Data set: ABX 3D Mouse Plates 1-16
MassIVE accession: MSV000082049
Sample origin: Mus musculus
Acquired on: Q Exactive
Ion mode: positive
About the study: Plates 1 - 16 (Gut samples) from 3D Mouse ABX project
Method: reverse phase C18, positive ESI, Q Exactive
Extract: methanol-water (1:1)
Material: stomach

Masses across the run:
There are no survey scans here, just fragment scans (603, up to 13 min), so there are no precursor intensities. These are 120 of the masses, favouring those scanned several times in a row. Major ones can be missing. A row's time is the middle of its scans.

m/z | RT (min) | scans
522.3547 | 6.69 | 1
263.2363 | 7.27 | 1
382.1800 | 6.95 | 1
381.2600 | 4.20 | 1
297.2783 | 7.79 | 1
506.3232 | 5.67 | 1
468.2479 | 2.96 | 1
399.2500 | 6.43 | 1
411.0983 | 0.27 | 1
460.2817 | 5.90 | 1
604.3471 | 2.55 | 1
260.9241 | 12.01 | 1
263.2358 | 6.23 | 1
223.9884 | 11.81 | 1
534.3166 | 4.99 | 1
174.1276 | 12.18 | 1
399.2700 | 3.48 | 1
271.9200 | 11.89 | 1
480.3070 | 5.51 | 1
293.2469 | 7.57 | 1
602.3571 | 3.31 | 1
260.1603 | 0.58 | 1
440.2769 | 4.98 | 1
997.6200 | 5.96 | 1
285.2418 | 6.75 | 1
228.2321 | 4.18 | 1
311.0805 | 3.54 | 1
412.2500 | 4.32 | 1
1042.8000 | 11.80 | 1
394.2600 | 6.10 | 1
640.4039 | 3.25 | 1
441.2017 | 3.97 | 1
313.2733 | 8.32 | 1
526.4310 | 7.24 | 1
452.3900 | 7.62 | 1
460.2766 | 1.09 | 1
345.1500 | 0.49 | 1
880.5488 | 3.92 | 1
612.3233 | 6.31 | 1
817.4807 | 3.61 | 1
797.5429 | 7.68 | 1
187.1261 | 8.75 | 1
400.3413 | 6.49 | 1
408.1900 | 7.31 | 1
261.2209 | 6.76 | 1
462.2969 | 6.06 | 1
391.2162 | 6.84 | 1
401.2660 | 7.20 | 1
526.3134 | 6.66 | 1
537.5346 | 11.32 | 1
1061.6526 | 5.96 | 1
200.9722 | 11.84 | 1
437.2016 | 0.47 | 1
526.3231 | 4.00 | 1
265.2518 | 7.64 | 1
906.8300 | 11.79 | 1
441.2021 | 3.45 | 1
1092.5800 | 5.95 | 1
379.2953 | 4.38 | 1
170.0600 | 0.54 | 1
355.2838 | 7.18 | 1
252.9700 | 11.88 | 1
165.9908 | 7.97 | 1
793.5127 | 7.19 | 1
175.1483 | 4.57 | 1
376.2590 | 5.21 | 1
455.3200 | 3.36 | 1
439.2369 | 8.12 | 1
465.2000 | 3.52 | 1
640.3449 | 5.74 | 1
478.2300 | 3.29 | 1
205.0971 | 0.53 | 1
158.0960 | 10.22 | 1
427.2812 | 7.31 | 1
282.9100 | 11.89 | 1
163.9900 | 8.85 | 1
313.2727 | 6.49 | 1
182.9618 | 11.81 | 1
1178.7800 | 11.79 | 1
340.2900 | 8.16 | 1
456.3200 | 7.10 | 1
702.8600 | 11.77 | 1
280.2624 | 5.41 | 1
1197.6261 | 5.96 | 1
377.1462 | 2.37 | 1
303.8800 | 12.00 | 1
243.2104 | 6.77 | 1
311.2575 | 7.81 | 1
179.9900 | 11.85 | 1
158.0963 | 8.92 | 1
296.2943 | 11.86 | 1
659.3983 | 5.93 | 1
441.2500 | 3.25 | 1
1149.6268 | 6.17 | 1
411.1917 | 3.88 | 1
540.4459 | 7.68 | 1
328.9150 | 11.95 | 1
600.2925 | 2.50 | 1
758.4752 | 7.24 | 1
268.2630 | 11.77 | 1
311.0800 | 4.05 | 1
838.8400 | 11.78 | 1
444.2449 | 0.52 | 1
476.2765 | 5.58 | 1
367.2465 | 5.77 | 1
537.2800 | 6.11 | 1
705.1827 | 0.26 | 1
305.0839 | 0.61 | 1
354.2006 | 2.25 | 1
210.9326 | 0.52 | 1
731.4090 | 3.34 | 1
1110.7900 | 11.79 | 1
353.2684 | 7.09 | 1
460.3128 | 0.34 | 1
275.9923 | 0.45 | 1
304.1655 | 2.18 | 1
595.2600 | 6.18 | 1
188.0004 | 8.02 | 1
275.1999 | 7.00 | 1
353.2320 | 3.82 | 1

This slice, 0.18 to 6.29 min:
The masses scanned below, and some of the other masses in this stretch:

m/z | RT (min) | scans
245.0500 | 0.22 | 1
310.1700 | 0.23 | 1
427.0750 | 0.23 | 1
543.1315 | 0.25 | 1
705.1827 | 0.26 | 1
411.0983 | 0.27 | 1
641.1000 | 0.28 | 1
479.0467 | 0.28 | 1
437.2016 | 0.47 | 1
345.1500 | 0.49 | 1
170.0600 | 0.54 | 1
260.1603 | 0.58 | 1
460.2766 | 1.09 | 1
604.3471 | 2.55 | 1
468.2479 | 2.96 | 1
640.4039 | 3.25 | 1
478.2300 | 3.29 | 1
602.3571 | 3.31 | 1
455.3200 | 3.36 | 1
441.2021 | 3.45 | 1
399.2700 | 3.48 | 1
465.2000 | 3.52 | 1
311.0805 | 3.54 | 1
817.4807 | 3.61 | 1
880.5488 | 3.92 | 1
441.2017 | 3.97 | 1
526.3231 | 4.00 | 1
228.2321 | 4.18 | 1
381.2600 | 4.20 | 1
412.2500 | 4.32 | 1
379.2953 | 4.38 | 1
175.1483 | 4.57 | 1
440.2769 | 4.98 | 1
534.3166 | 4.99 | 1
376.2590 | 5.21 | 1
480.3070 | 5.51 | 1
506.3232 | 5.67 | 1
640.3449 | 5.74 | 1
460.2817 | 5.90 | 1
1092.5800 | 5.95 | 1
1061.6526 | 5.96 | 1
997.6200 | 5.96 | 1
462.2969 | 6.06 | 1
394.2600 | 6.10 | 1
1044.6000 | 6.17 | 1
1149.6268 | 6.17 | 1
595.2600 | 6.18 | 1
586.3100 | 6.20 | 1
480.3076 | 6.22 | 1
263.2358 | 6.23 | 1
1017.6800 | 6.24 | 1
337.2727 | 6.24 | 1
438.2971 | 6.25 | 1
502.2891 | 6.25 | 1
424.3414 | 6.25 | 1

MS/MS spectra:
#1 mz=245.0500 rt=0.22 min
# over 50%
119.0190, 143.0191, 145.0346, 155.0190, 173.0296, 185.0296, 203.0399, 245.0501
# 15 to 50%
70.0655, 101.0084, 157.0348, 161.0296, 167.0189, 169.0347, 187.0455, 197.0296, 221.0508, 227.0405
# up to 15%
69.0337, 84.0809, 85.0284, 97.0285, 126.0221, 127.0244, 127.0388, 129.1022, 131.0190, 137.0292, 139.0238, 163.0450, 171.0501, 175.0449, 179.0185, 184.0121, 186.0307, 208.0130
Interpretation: Precursor loses H2O to 227.0405, C2H2O to 203.0399, C2H4O2 to 185.0296.

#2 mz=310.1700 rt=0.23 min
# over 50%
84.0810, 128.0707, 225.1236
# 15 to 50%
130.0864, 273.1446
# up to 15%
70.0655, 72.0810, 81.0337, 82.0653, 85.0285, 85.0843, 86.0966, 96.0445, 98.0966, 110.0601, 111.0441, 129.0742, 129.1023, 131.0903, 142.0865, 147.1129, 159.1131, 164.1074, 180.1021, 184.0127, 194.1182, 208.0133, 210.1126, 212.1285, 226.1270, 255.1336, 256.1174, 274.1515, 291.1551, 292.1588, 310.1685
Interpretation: Small ions: 130.0864 C6H12NO2+, 110.0601 C6H8NO+, 86.0966 C5H12N+, 84.0810 C5H10N+, 81.0337 C5H5O+. Possible markers: 84.0810 (lysine or pipecolate immonium).

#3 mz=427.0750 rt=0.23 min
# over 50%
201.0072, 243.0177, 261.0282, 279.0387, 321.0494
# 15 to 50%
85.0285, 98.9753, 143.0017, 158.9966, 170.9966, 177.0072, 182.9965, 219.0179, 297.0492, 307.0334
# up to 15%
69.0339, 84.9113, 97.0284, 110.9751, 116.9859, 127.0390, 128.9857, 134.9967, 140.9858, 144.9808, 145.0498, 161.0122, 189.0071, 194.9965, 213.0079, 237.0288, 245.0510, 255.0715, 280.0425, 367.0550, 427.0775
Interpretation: Reads as metal adduct ion.

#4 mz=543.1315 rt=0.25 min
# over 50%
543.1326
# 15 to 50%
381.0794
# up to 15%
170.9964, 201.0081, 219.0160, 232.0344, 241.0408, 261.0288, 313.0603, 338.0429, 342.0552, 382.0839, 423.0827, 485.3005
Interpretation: Ion C21H28NaO15+, likely [M+Na]+ of C21H28O15; structure open. A better scan would help confirm this.

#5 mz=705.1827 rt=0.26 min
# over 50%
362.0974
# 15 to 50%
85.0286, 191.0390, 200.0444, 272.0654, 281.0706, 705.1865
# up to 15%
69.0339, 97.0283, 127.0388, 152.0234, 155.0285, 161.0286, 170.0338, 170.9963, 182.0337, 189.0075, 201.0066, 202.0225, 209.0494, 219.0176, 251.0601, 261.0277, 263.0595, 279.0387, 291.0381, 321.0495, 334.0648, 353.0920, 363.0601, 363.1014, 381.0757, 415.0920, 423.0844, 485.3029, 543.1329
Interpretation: Ion C27H38NaO20+, likely [M+Na]+ of C27H38O20; structure open. A better scan would help confirm this.

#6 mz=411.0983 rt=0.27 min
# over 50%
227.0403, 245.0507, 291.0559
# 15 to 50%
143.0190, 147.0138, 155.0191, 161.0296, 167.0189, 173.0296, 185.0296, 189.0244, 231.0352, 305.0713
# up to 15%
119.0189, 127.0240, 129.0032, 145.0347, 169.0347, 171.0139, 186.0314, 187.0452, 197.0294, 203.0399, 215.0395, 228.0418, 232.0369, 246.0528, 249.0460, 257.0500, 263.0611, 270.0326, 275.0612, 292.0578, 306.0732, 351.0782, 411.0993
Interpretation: Precursor loses C6H10O5 to 249.0460, C6H12O6 to 231.0352.

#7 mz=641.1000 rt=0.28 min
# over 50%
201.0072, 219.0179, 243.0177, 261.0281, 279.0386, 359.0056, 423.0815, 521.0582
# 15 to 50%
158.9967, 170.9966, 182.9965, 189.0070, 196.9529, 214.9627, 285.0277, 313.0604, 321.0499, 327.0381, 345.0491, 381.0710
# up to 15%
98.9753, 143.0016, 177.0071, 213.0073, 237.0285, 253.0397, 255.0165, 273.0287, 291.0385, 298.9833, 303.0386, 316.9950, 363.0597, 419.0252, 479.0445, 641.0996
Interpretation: Candidate ion formulas, none certain: C21H32NaO17P2+ 0.34. Precursor loses C12H20O10 to 316.9950.

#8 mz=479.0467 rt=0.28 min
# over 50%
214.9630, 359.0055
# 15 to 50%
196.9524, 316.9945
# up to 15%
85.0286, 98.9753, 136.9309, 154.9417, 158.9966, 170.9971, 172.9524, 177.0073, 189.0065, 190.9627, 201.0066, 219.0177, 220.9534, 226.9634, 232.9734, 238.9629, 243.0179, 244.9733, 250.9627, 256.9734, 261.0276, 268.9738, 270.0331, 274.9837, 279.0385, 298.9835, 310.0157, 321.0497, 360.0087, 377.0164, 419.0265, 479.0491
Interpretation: Reads as inorganic or metal-containing ion. A better scan would help confirm this.

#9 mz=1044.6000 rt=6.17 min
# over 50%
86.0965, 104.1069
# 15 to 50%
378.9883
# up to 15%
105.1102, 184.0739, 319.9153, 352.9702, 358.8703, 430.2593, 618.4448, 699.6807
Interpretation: Small ions: 104.1069 C5H14NO+, 86.0965 C5H12N+. Possible markers: 104.1069 (choline).

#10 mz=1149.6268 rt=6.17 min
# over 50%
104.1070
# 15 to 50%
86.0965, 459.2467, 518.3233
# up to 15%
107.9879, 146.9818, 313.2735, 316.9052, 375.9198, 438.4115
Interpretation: Small ions: 104.1070 C5H14NO+, 86.0965 C5H12N+. Possible markers: 104.1070 (choline), 86.0965 (leucine or isoleucine immonium).

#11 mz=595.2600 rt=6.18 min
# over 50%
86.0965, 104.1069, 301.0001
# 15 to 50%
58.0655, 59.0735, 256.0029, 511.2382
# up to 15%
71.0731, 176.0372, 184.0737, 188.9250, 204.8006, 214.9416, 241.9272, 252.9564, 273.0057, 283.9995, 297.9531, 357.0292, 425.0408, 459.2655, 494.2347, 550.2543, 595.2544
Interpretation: Small ions: 104.1069 C5H14NO+, 86.0965 C5H12N+, 58.0655 C3H8N+. Possible markers: 104.1069 (choline).

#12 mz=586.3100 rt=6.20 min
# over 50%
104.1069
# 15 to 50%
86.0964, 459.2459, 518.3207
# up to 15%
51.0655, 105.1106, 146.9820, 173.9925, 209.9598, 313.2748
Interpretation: Small ions: 104.1069 C5H14NO+, 86.0964 C5H12N+. Possible markers: 104.1069 (choline), 86.0964 (leucine or isoleucine immonium).

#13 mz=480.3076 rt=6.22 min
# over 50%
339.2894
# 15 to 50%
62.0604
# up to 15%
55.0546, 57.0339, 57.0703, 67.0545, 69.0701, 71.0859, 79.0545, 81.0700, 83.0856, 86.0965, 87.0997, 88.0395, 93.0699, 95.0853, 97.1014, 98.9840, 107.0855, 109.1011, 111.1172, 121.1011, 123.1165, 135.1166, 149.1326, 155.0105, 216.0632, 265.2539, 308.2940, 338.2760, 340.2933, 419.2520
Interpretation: Assigned ions: 339.2894 C21H39O3+, 62.0604 C2H8NO+. Level 3: LPE 18:1 | C23H46NO7P | [M+H]+.

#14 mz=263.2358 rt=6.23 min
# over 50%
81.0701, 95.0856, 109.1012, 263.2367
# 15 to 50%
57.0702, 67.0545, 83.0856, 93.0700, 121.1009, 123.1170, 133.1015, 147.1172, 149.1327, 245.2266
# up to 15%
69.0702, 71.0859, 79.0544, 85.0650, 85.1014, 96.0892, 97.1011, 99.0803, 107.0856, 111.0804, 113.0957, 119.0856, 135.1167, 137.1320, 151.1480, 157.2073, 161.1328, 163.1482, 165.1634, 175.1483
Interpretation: Assigned ions: 109.1012 C8H13+, 95.0856 C7H11+, 81.0701 C6H9+. Composition C18H31O+; not identified further. Class: Fatty Acyls.

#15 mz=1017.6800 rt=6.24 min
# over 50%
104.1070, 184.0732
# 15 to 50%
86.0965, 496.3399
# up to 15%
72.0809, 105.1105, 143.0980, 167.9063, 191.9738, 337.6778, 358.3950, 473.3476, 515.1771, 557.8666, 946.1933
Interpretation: Small ions: 104.1070 C5H14NO+, 86.0965 C5H12N+. Possible markers: 104.1070 (choline).

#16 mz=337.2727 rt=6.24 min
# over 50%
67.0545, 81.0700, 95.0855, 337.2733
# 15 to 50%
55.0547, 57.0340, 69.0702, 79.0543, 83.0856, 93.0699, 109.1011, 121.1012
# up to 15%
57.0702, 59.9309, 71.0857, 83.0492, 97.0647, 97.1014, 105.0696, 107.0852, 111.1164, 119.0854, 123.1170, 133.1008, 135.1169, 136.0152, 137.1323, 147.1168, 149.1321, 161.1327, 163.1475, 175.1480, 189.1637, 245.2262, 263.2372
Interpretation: Assigned ions: 95.0855 C7H11+, 81.0700 C6H9+, 69.0702 C5H9+, 67.0545 C5H7+. Composition C21H37O3+; not identified further.

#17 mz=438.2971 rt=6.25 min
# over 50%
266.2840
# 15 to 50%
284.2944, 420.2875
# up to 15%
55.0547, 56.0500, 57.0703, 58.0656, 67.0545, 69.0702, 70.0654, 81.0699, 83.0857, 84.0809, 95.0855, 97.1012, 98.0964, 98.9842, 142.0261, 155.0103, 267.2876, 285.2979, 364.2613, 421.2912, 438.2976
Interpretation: Assigned ions: 420.2875 C21H43NO5P+, 364.2613 C18H39NO4P+, 284.2944 C18H38NO+, 266.2840 C18H36N+, 155.0103 C3H8O5P+, 84.0809 C5H10N+. [M+H]+ of LPE O-16:1, C21H44NO6P; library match, given at the level the spectrum supports. Belongs to ether lysophosphatidylethanolamine.

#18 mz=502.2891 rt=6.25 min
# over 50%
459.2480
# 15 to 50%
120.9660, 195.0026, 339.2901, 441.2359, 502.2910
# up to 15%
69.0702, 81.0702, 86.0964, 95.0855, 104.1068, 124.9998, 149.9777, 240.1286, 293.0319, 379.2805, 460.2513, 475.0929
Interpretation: Elutes with scan 13, and the two masses fit one molecule, C23H46NO7P, as [M+H]+ there and [M+Na]+ here. Assigned ions: 459.2480 C21H41NaO7P+, 339.2901 C21H39O3+. [M+Na]+ of C23H46NO7P. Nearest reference: LPE 18:1; the fit is partial. Belongs to lysophosphatidylethanolamine.

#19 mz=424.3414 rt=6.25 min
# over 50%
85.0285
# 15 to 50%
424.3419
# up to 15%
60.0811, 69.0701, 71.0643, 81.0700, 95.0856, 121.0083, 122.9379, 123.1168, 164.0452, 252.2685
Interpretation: Peaks explained: 85.0285 C4H5O2+, 69.0701 C5H9+, 60.0811 C3H10N+. Composition C25H46NO4+; not identified further. Class: Fatty Acyls.

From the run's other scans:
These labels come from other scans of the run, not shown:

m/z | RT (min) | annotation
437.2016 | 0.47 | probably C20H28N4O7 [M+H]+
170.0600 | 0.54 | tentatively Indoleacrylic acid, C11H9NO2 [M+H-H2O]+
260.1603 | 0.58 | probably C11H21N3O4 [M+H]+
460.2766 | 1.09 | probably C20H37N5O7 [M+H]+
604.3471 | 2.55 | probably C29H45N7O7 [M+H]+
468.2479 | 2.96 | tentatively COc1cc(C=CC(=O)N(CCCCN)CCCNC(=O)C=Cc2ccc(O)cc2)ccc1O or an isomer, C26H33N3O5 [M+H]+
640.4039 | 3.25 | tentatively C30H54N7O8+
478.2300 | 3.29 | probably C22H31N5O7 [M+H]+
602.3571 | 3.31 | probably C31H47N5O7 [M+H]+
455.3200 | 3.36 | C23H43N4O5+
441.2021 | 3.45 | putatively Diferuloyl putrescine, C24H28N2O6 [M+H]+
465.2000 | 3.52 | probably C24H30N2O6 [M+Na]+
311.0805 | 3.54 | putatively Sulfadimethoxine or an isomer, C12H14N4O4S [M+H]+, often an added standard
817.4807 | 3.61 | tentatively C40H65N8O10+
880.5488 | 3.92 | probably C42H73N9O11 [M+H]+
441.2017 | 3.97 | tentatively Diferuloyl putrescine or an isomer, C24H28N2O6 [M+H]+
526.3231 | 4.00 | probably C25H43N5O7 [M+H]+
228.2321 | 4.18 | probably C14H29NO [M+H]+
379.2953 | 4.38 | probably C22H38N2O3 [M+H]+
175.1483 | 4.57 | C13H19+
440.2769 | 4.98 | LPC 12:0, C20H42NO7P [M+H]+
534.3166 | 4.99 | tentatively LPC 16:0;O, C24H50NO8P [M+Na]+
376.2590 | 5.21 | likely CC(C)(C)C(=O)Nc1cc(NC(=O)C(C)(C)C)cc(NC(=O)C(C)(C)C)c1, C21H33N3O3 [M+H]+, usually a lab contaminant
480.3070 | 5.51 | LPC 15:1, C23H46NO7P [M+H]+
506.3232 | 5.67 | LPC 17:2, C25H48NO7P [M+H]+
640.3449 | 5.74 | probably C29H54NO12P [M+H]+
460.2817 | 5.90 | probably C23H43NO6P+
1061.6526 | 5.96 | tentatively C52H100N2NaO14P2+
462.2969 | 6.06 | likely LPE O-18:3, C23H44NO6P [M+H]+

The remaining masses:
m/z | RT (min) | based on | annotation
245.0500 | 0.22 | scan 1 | unknown
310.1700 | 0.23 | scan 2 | unknown
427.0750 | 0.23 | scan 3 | probably a metal adduct ion
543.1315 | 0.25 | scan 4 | probably C21H28O15 [M+Na]+
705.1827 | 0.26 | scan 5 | probably C27H38O20 [M+Na]+
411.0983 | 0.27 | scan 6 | unknown
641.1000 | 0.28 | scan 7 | unknown
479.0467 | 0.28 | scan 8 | probably an inorganic or metal-containing ion
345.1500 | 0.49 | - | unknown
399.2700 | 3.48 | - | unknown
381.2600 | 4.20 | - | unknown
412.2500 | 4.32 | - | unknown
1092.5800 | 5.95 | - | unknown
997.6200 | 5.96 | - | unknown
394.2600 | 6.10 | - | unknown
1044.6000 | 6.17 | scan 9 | unknown
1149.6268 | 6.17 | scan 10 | unknown
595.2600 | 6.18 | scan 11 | unknown
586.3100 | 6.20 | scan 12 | unknown
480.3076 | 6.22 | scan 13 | LPE 18:1, C23H46NO7P [M+H]+
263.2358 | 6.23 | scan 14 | C18H31O+
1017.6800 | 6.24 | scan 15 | unknown
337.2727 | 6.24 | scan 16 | C21H37O3+
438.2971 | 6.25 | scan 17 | putatively LPE O-16:1, C21H44NO6P [M+H]+
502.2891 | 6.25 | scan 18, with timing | probably [M+Na]+ of the molecule that gives 480.3076 (LPE 18:1)
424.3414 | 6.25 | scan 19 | C25H46NO4+

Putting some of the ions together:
- At 6.22 min, 2 masses probably come from one molecule, LPE 18:1 (C23H46NO7P): 480.3076 [M+H]+ and 502.2891 [M+Na]+.